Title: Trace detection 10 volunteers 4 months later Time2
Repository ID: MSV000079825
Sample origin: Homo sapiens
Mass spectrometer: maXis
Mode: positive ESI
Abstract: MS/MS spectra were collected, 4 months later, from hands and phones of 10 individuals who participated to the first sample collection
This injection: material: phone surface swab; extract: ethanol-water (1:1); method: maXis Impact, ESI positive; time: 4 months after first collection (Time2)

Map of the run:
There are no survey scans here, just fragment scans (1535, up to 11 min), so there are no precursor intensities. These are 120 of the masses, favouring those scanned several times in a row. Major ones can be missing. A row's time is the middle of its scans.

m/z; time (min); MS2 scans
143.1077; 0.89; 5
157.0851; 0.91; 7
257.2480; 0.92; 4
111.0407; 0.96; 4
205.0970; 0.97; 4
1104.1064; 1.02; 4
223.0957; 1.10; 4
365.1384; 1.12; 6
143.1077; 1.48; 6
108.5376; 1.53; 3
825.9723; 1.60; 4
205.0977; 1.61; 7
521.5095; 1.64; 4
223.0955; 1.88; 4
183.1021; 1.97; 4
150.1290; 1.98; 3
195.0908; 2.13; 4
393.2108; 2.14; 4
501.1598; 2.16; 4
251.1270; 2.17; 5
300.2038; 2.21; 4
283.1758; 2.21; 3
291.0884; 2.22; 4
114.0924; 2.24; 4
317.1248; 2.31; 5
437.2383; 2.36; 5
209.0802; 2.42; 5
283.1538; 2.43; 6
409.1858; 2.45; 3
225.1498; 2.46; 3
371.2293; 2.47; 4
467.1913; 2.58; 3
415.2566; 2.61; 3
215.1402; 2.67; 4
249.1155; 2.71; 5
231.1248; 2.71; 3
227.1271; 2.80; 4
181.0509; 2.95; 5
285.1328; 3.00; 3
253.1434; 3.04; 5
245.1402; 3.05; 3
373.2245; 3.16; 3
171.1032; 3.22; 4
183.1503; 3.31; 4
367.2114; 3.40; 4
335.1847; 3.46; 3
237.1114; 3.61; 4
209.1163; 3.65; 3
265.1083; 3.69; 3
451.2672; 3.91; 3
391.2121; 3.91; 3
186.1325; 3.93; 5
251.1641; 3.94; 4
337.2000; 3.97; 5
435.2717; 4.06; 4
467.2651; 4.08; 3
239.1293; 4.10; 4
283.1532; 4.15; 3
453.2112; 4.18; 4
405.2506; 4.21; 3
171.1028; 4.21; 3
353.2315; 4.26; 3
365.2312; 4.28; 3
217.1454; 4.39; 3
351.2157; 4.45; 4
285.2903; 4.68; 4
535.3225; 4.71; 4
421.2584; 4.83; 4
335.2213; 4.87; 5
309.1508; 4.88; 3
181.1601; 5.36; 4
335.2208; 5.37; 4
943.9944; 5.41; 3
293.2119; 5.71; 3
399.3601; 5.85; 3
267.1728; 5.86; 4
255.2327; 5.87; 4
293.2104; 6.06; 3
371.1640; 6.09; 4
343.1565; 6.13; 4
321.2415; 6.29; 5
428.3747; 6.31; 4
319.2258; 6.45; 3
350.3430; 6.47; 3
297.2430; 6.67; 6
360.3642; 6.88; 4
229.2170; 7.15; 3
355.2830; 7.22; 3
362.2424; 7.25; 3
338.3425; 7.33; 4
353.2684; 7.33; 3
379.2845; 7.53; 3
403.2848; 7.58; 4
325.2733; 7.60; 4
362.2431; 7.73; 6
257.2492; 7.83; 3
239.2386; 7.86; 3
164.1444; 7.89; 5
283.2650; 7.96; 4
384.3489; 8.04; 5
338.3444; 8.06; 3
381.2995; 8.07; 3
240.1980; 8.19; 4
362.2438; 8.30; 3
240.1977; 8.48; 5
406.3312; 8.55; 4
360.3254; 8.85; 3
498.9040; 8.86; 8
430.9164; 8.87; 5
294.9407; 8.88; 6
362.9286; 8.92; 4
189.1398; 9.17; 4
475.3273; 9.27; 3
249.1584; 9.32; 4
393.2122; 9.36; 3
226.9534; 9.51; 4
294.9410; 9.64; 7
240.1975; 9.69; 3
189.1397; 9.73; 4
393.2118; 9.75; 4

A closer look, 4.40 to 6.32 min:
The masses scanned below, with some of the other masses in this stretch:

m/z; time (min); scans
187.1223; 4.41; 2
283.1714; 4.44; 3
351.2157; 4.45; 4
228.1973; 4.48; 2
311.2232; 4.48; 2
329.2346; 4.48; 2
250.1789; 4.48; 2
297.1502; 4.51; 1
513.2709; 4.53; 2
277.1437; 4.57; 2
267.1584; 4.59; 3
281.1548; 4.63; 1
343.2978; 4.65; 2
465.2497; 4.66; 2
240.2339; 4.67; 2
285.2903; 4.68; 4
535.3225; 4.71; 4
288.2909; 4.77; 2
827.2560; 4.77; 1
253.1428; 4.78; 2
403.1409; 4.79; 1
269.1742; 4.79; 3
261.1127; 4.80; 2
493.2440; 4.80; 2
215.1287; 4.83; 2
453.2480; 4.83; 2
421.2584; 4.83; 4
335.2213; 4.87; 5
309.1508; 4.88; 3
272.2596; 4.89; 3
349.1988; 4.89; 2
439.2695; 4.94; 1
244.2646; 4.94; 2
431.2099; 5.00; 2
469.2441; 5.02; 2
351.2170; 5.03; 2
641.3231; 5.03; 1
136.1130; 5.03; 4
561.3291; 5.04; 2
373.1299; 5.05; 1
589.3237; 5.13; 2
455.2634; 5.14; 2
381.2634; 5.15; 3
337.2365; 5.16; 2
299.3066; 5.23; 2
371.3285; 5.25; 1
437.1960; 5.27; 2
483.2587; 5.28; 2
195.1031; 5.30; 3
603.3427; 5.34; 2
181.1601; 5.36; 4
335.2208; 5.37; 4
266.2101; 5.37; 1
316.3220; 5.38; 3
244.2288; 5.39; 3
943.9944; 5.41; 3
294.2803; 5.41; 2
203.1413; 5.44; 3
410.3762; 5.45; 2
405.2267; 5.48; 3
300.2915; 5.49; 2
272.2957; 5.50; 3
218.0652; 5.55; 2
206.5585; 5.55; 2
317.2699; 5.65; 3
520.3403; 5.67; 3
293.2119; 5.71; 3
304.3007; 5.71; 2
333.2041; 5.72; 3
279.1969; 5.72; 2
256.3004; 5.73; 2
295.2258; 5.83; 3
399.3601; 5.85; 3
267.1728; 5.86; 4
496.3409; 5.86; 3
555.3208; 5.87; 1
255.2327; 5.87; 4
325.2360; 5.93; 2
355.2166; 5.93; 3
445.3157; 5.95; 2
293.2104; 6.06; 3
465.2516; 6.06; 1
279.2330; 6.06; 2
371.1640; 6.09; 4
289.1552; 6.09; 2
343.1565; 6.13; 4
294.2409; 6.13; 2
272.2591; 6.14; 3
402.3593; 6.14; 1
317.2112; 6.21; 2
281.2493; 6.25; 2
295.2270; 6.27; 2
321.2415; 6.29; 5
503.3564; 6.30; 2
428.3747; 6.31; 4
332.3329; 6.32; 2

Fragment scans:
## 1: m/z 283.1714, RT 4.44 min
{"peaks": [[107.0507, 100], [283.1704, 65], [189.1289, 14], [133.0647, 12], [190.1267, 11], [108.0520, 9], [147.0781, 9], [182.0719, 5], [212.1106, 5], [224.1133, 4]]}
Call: Best ion formula, uncertain: C19H23O2+.
Peaks: 283.1704 precursor; 189.1289 C13H17O+ loss of C6H6O; 133.0647 C9H9O+; 107.0507 C7H7O+

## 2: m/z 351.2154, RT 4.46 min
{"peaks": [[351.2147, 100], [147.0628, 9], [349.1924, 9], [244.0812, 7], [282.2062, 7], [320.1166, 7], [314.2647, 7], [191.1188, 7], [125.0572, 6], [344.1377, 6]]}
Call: Best ion formula, uncertain: C18H32NaO5+. Another ion of the same compound would help confirm this.

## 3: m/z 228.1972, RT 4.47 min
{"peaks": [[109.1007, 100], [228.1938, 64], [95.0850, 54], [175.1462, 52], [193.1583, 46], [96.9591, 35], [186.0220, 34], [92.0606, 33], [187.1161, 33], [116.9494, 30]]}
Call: Best ion formula, uncertain: C13H26NO2+. Much of the strong signal is not assigned to this ion.

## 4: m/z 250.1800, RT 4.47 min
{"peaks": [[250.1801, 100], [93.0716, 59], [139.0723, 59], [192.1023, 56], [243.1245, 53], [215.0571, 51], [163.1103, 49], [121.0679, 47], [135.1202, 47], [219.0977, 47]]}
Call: Best ion formula, uncertain: C15H24NO2+.

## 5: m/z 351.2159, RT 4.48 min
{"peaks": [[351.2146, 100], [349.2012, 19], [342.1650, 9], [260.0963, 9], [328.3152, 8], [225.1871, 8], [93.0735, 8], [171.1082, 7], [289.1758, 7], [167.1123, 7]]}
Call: Best ion formula, uncertain: C18H32NaO5+. Another ion of the same compound would help confirm this.

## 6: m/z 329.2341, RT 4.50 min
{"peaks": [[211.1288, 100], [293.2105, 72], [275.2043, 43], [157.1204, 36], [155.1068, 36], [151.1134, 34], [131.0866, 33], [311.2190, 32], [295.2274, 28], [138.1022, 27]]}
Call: Best ion formula, uncertain: C18H33O5+. This scan alone may not settle the call.

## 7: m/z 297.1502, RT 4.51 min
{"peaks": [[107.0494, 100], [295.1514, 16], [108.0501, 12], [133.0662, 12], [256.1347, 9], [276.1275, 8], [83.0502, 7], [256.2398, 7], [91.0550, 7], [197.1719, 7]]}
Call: C19H21O3+; most likely C19H20O3 as [M+H]+. No structure assigned.
Peaks: 133.0662 C9H9O+; 107.0494 C7H7O+; 91.0550 C7H7+; 83.0502 C5H7O+

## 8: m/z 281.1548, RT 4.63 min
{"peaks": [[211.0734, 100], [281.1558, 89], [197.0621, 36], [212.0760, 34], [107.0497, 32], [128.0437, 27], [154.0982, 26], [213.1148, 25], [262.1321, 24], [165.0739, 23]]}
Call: Best ion formula, uncertain: C19H21O2+.

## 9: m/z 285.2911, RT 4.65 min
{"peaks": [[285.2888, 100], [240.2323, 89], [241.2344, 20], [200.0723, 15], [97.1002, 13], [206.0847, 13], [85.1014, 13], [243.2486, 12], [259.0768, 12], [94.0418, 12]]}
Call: Best ion formula, uncertain: C17H37N2O+. This scan alone may not settle the call.

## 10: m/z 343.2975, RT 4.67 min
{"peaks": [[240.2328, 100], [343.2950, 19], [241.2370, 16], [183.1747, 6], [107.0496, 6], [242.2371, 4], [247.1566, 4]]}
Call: Best ion formula, uncertain: C19H39N2O3+. Class: Carboxylic acids and derivatives.
Peaks: 343.2950 precursor; 240.2328 C15H30NO+; 183.1747 C12H23O+; 107.0496 C7H7O+

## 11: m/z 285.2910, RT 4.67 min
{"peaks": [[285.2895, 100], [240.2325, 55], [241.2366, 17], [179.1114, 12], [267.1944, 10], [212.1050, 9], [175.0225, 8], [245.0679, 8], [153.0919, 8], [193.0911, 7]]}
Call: Best ion formula, uncertain: C17H37N2O+. This scan alone may not settle the call.

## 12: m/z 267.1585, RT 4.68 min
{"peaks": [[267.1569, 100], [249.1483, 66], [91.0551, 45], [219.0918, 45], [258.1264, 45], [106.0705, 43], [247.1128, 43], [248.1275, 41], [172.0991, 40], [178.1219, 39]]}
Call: Best ion formula, uncertain: C15H23O4+. Much of the strong signal is not assigned to this ion.

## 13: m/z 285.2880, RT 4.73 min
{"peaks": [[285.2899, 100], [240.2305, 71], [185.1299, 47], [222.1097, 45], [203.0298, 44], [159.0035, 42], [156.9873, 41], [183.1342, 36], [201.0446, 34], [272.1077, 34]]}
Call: Best ion formula, uncertain: C17H37N2O+. This scan alone may not settle the call. Much of the strong signal is not assigned to this ion.

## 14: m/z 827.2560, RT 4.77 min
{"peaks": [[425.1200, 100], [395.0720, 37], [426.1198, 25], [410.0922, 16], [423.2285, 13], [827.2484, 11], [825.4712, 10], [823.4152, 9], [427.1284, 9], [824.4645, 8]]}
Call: Best ion formula, uncertain: C42H44NaO16+. Another ion of the same compound would help confirm this.

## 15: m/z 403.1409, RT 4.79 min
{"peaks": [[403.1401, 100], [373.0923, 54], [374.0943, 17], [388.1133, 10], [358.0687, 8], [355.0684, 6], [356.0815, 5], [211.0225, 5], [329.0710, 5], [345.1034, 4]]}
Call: Tentatively Nobiletin, COc1ccc(-c2cc(=O)c3c(OC)c(OC)c(OC)c(OC)c3o2)cc1OC or a related isomer (C21H22O8, [M+H]+). Class: Flavonoids.
Possible structures for C21H22O8 [M+H]+ (probability): Nobiletin, COc1ccc(-c2cc(=O)c3c(OC)c(OC)c(OC)c(OC)c3o2)cc1OC: 24%; COc1ccc(OC)c(-c2cc(=O)c3c(OC)c(OC)c(OC)c(OC)c3o2)c1: 5%; Hexamethylquercetagetin, COc1ccc(-c2oc3cc(OC)c(OC)c(OC)c3c(=O)c2OC)cc1OC: 4%; something else: 67%
Peaks: 403.1401 precursor; 373.0923 C19H17O8+ loss of C2H6; 211.0225 C9H7O6+

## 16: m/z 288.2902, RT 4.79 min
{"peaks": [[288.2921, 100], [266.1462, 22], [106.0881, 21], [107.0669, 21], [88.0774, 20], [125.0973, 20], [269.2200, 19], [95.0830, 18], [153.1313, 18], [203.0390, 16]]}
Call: Best ion formula, uncertain: C17H38NO2+. This scan alone may not settle the call. Much of the strong signal is not assigned to this ion.

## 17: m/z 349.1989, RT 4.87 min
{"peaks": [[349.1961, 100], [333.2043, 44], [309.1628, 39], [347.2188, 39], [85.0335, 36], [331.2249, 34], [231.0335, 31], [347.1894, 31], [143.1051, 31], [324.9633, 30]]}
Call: Best ion formula, uncertain: C18H30NaO5+. Another ion of the same compound would help confirm this. Much of the strong signal is not assigned to this ion.

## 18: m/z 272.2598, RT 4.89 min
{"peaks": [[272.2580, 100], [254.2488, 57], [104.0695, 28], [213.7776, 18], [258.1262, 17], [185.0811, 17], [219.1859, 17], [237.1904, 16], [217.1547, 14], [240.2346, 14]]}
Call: Best ion formula, uncertain: C16H34NO2+.

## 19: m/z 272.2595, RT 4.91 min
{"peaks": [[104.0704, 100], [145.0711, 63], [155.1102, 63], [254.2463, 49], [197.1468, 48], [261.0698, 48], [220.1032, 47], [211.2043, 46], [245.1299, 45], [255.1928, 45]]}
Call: Best ion formula, uncertain: C16H34NO2+. Much of the strong signal is not assigned to this ion.

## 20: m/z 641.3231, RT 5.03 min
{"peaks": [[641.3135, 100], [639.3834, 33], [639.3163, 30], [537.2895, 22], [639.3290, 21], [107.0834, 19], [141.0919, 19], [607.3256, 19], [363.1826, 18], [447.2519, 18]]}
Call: Best ion formula, uncertain: C28H56NaO10S2+. What was isolated is the M+2 isotope of that ion.

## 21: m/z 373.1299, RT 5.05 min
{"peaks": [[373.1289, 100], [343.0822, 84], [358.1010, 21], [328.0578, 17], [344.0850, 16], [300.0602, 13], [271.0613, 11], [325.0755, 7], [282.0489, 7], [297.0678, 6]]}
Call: C20H21O7+; most likely C20H20O7 as [M+H]+. No structure assigned.
Possible structures for C20H20O7 [M+H]+ (probability): Tangeritin, COc1ccc(-c2cc(=O)c3c(OC)c(OC)c(OC)c(OC)c3o2)cc1: 24%; Auranetin, COc1ccc(-c2oc3c(OC)c(OC)c(OC)cc3c(=O)c2OC)cc1: 5%; something else: 71%
Peaks: 373.1289 precursor; 343.0822 C18H15O7+ loss of C2H6; 271.0613 C15H11O5+

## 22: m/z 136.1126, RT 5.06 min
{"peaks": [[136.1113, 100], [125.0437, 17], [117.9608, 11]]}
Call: Best ion formula, uncertain: C9H14N+. This scan alone may not settle the call.

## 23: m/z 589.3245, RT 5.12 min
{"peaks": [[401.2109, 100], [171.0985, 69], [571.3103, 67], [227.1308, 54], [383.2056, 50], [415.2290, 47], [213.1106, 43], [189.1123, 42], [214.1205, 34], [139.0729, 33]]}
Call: Best ion formula, uncertain: C29H49O12+. This scan alone may not settle the call.

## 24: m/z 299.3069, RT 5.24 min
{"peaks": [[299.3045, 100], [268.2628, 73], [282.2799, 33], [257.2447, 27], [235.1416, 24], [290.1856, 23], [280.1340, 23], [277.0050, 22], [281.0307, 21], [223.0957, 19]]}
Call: Best ion formula, uncertain: C18H39N2O+. This scan alone may not settle the call. Much of the strong signal is not assigned to this ion.

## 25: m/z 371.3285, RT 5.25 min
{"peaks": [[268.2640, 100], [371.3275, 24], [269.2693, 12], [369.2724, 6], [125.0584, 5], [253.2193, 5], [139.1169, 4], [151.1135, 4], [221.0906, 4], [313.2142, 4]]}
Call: Best ion formula, uncertain: C21H43N2O3+. This scan alone may not settle the call.
Peaks: 371.3275 precursor; 268.2640 C17H34NO+; 125.0584 C7H9O2+

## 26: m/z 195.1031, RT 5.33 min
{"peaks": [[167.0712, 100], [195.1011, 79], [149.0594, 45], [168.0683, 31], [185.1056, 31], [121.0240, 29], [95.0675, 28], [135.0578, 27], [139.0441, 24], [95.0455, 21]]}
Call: C11H15O3+; most likely C11H14O3 as [M+H]+. No structure assigned.

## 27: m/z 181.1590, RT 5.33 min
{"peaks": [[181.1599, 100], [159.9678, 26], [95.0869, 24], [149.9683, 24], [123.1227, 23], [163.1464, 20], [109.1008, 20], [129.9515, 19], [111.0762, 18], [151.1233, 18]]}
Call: The ion is C12H21O+. This scan alone may not settle the call.

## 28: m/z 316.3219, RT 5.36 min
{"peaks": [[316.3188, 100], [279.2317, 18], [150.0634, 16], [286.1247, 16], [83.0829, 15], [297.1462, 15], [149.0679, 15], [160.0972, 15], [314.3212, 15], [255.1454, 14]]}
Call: Best ion formula, uncertain: C19H42NO2+. This scan alone may not settle the call. Much of the strong signal is not assigned to this ion.

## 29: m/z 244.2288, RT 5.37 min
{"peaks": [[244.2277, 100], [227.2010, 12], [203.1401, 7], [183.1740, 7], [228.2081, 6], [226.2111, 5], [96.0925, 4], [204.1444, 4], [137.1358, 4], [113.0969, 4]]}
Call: Best ion formula, uncertain: C14H30NO2+.

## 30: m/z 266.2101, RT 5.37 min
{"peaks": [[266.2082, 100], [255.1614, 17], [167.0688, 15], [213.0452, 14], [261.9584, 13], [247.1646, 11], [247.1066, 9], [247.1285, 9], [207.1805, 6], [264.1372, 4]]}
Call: Best ion formula, uncertain: C14H29NNaO2+. Another ion of the same compound would help confirm this.

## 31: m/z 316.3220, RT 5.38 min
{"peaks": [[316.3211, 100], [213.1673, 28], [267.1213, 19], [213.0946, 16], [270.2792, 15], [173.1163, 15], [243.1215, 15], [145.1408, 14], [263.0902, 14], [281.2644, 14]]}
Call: Best ion formula, uncertain: C19H42NO2+. This scan alone may not settle the call. Much of the strong signal is not assigned to this ion.

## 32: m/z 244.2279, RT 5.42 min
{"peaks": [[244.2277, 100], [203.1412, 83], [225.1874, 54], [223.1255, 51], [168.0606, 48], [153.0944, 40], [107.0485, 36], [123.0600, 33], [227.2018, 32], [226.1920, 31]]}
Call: Best ion formula, uncertain: C14H30NO2+. This scan alone may not settle the call. Much of the strong signal is not assigned to this ion.

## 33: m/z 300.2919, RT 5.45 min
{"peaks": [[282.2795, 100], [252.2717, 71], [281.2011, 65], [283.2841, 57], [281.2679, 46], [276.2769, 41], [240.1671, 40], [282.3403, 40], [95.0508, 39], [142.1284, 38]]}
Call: Best ion formula, uncertain: C18H38NO2+. Much of the strong signal is not assigned to this ion.

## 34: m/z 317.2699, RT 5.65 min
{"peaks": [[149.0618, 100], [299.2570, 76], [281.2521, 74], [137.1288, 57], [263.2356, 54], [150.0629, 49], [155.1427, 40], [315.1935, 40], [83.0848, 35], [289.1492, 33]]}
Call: Best ion formula, uncertain: C18H37O4+. Much of the strong signal is not assigned to this ion.

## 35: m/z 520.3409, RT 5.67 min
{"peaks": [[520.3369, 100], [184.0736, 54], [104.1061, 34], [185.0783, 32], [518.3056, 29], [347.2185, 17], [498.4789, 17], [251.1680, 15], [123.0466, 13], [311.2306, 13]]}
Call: Best ion formula, uncertain: C26H51NO7P+. This scan alone may not settle the call.

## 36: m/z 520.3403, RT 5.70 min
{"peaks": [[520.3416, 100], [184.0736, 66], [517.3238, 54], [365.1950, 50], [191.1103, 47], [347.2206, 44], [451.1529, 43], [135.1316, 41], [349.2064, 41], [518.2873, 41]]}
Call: Best ion formula, uncertain: C26H51NO7P+. This scan alone may not settle the call.

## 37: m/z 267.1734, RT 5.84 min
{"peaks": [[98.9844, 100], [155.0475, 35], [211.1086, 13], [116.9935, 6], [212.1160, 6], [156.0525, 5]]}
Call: Likely Tributyl phosphate, CCCCOP(=O)(OCCCC)OCCCC (C12H27O4P, [M+H]+).
Possible structures for C12H27O4P [M+H]+ (probability): Tributyl phosphate, CCCCOP(=O)(OCCCC)OCCCC: 88%; something else: 12%
Peaks: 211.1086 C8H20O4P+ (piece *OP(=O)(OCCCC)OCCCC); 155.0475 C4H12O4P+; 98.9844 H4O4P+

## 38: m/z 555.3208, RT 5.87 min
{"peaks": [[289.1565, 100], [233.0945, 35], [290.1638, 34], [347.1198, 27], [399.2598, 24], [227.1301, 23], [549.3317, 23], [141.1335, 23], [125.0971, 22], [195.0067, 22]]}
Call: Appears at about the same time as scan 37, and the two masses fit one molecule, C12H27O4P, as [M+H]+ there and [2M+Na]+ here. So this ion is probably C24H54NaO8P2+.

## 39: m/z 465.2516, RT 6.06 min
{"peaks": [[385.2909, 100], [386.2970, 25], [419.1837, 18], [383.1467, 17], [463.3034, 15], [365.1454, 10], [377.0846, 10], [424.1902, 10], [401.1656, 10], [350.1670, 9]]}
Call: Best ion formula, uncertain: C20H42NaO8S+. This scan alone may not settle the call.
Possible structures for C20H42O8S [M+Na]+ (probability): CCCCCCCCCCCCOCCOCCOCCOCCOS(=O)(=O)O: 34%; something else: 66%
Peaks: 385.2909 C20H42NaO5+ loss of SO3

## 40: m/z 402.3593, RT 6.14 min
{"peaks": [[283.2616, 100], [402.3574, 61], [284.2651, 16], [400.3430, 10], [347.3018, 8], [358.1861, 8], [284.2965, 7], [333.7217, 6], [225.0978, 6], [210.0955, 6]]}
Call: Tentatively 2-hexadecanoyloxyethyl-bis(2-hydroxyethyl)-methylazanium, CCCCCCCCCCCCCCCC(=O)OCC[N+](C)(CCO)CCO or a related isomer (C23H48NO4, [M]+). This scan alone may not settle the call.
Peaks: 402.3574 precursor; 284.2965 C18H38NO+; 283.2616 C18H35O2+

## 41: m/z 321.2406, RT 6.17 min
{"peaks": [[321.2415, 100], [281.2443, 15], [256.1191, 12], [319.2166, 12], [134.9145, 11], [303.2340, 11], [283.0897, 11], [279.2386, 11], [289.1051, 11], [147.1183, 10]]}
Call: Best ion formula, uncertain: C18H34NaO3+. Another ion of the same compound would help confirm this.

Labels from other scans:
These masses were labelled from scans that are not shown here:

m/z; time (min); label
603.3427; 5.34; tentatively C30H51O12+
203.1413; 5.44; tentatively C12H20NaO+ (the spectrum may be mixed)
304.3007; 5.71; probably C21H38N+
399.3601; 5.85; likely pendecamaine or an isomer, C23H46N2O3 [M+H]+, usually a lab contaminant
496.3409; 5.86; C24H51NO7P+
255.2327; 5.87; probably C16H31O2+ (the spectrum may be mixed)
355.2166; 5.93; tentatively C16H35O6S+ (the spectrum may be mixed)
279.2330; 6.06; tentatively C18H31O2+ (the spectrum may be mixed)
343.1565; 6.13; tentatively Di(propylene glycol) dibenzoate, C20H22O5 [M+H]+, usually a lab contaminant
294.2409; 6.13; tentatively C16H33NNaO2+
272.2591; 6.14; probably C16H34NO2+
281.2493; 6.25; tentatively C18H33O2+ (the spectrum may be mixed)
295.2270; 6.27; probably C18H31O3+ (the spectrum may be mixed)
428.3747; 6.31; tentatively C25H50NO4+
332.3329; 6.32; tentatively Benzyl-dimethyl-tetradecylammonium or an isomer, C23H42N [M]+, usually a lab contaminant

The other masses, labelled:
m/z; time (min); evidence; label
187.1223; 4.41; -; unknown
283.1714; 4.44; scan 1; tentatively C19H23O2+
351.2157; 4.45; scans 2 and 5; tentatively C18H32NaO5+
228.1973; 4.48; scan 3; tentatively C13H26NO2+ (the spectrum may be mixed)
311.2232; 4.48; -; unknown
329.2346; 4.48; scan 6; tentatively C18H33O5+
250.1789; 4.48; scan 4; tentatively C15H24NO2+
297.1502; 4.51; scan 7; probably C19H20O3 [M+H]+
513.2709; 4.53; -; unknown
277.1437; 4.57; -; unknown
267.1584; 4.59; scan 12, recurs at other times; tentatively C15H23O4+ (the spectrum may be mixed) (perhaps background, or a peak's tail)
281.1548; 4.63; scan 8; tentatively C19H21O2+
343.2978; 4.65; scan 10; tentatively C19H39N2O3+
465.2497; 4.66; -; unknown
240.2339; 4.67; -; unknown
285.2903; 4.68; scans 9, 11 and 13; tentatively C17H37N2O+
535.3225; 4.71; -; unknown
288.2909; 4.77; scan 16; tentatively C17H38NO2+ (the spectrum may be mixed)
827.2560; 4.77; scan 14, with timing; probably [2M+Na]+ of the molecule that gives 403.1409 (tentatively Nobiletin or an isomer)
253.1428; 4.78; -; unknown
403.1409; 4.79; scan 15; tentatively Nobiletin or an isomer, C21H22O8 [M+H]+
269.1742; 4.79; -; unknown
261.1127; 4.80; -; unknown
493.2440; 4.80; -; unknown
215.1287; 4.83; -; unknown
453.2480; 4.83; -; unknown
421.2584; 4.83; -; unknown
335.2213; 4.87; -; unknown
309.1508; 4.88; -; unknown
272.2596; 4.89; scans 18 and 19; tentatively C16H34NO2+
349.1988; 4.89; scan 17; tentatively C18H30NaO5+ (the spectrum may be mixed)
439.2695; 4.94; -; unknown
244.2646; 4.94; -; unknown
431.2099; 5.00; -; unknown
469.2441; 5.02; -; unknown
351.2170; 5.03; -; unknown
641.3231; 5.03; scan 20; perhaps an isotope peak of C28H56NaO10S2+
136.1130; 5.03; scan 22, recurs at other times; tentatively C9H14N+ (perhaps background, or a peak's tail)
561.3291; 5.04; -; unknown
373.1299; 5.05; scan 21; probably C20H20O7 [M+H]+
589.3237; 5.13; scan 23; tentatively C29H49O12+
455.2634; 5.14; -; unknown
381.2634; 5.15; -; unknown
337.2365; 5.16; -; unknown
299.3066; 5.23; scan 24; tentatively C18H39N2O+ (the spectrum may be mixed)
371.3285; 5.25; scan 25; tentatively C21H43N2O3+
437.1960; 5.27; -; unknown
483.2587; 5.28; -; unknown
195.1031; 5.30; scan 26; probably C11H14O3 [M+H]+
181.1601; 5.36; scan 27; probably C12H21O+
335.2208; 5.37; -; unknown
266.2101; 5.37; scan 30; tentatively C14H29NNaO2+
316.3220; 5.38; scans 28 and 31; tentatively C19H42NO2+ (the spectrum may be mixed)
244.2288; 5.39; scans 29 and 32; tentatively C14H30NO2+
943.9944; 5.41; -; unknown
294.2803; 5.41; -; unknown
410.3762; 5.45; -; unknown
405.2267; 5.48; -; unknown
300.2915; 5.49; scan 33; tentatively C18H38NO2+ (the spectrum may be mixed)
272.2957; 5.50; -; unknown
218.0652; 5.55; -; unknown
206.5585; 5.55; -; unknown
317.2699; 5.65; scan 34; tentatively C18H37O4+ (the spectrum may be mixed)
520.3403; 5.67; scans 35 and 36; tentatively C26H51NO7P+
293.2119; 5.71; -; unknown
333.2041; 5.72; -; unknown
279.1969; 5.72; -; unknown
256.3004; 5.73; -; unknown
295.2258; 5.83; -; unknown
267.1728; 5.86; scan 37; likely Tributyl phosphate, C12H27O4P [M+H]+, usually a lab contaminant
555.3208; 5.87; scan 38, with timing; probably [2M+Na]+ of the molecule that gives 267.1728 (likely Tributyl phosphate), usually a lab contaminant
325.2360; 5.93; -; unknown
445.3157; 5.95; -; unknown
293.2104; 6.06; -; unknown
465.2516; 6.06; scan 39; tentatively C20H42NaO8S+
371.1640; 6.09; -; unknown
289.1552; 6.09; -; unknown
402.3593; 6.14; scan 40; tentatively 2-hexadecanoyloxyethyl-bis(2-hydroxyethyl)-methylazanium or an isomer, C23H48NO4 [M]+, usually a lab contaminant
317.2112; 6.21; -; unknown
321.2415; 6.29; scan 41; tentatively C18H34NaO3+
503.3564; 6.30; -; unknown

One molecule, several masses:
- At 4.79 min, 2 masses probably come from one molecule, tentatively Nobiletin or an isomer (C21H22O8): 403.1409 [M+H]+ and 827.2560 [2M+Na]+.
- At 5.86 min, 2 masses probably come from one molecule, likely Tributyl phosphate (C12H27O4P), usually a lab contaminant: 267.1728 [M+H]+ and 555.3208 [2M+Na]+.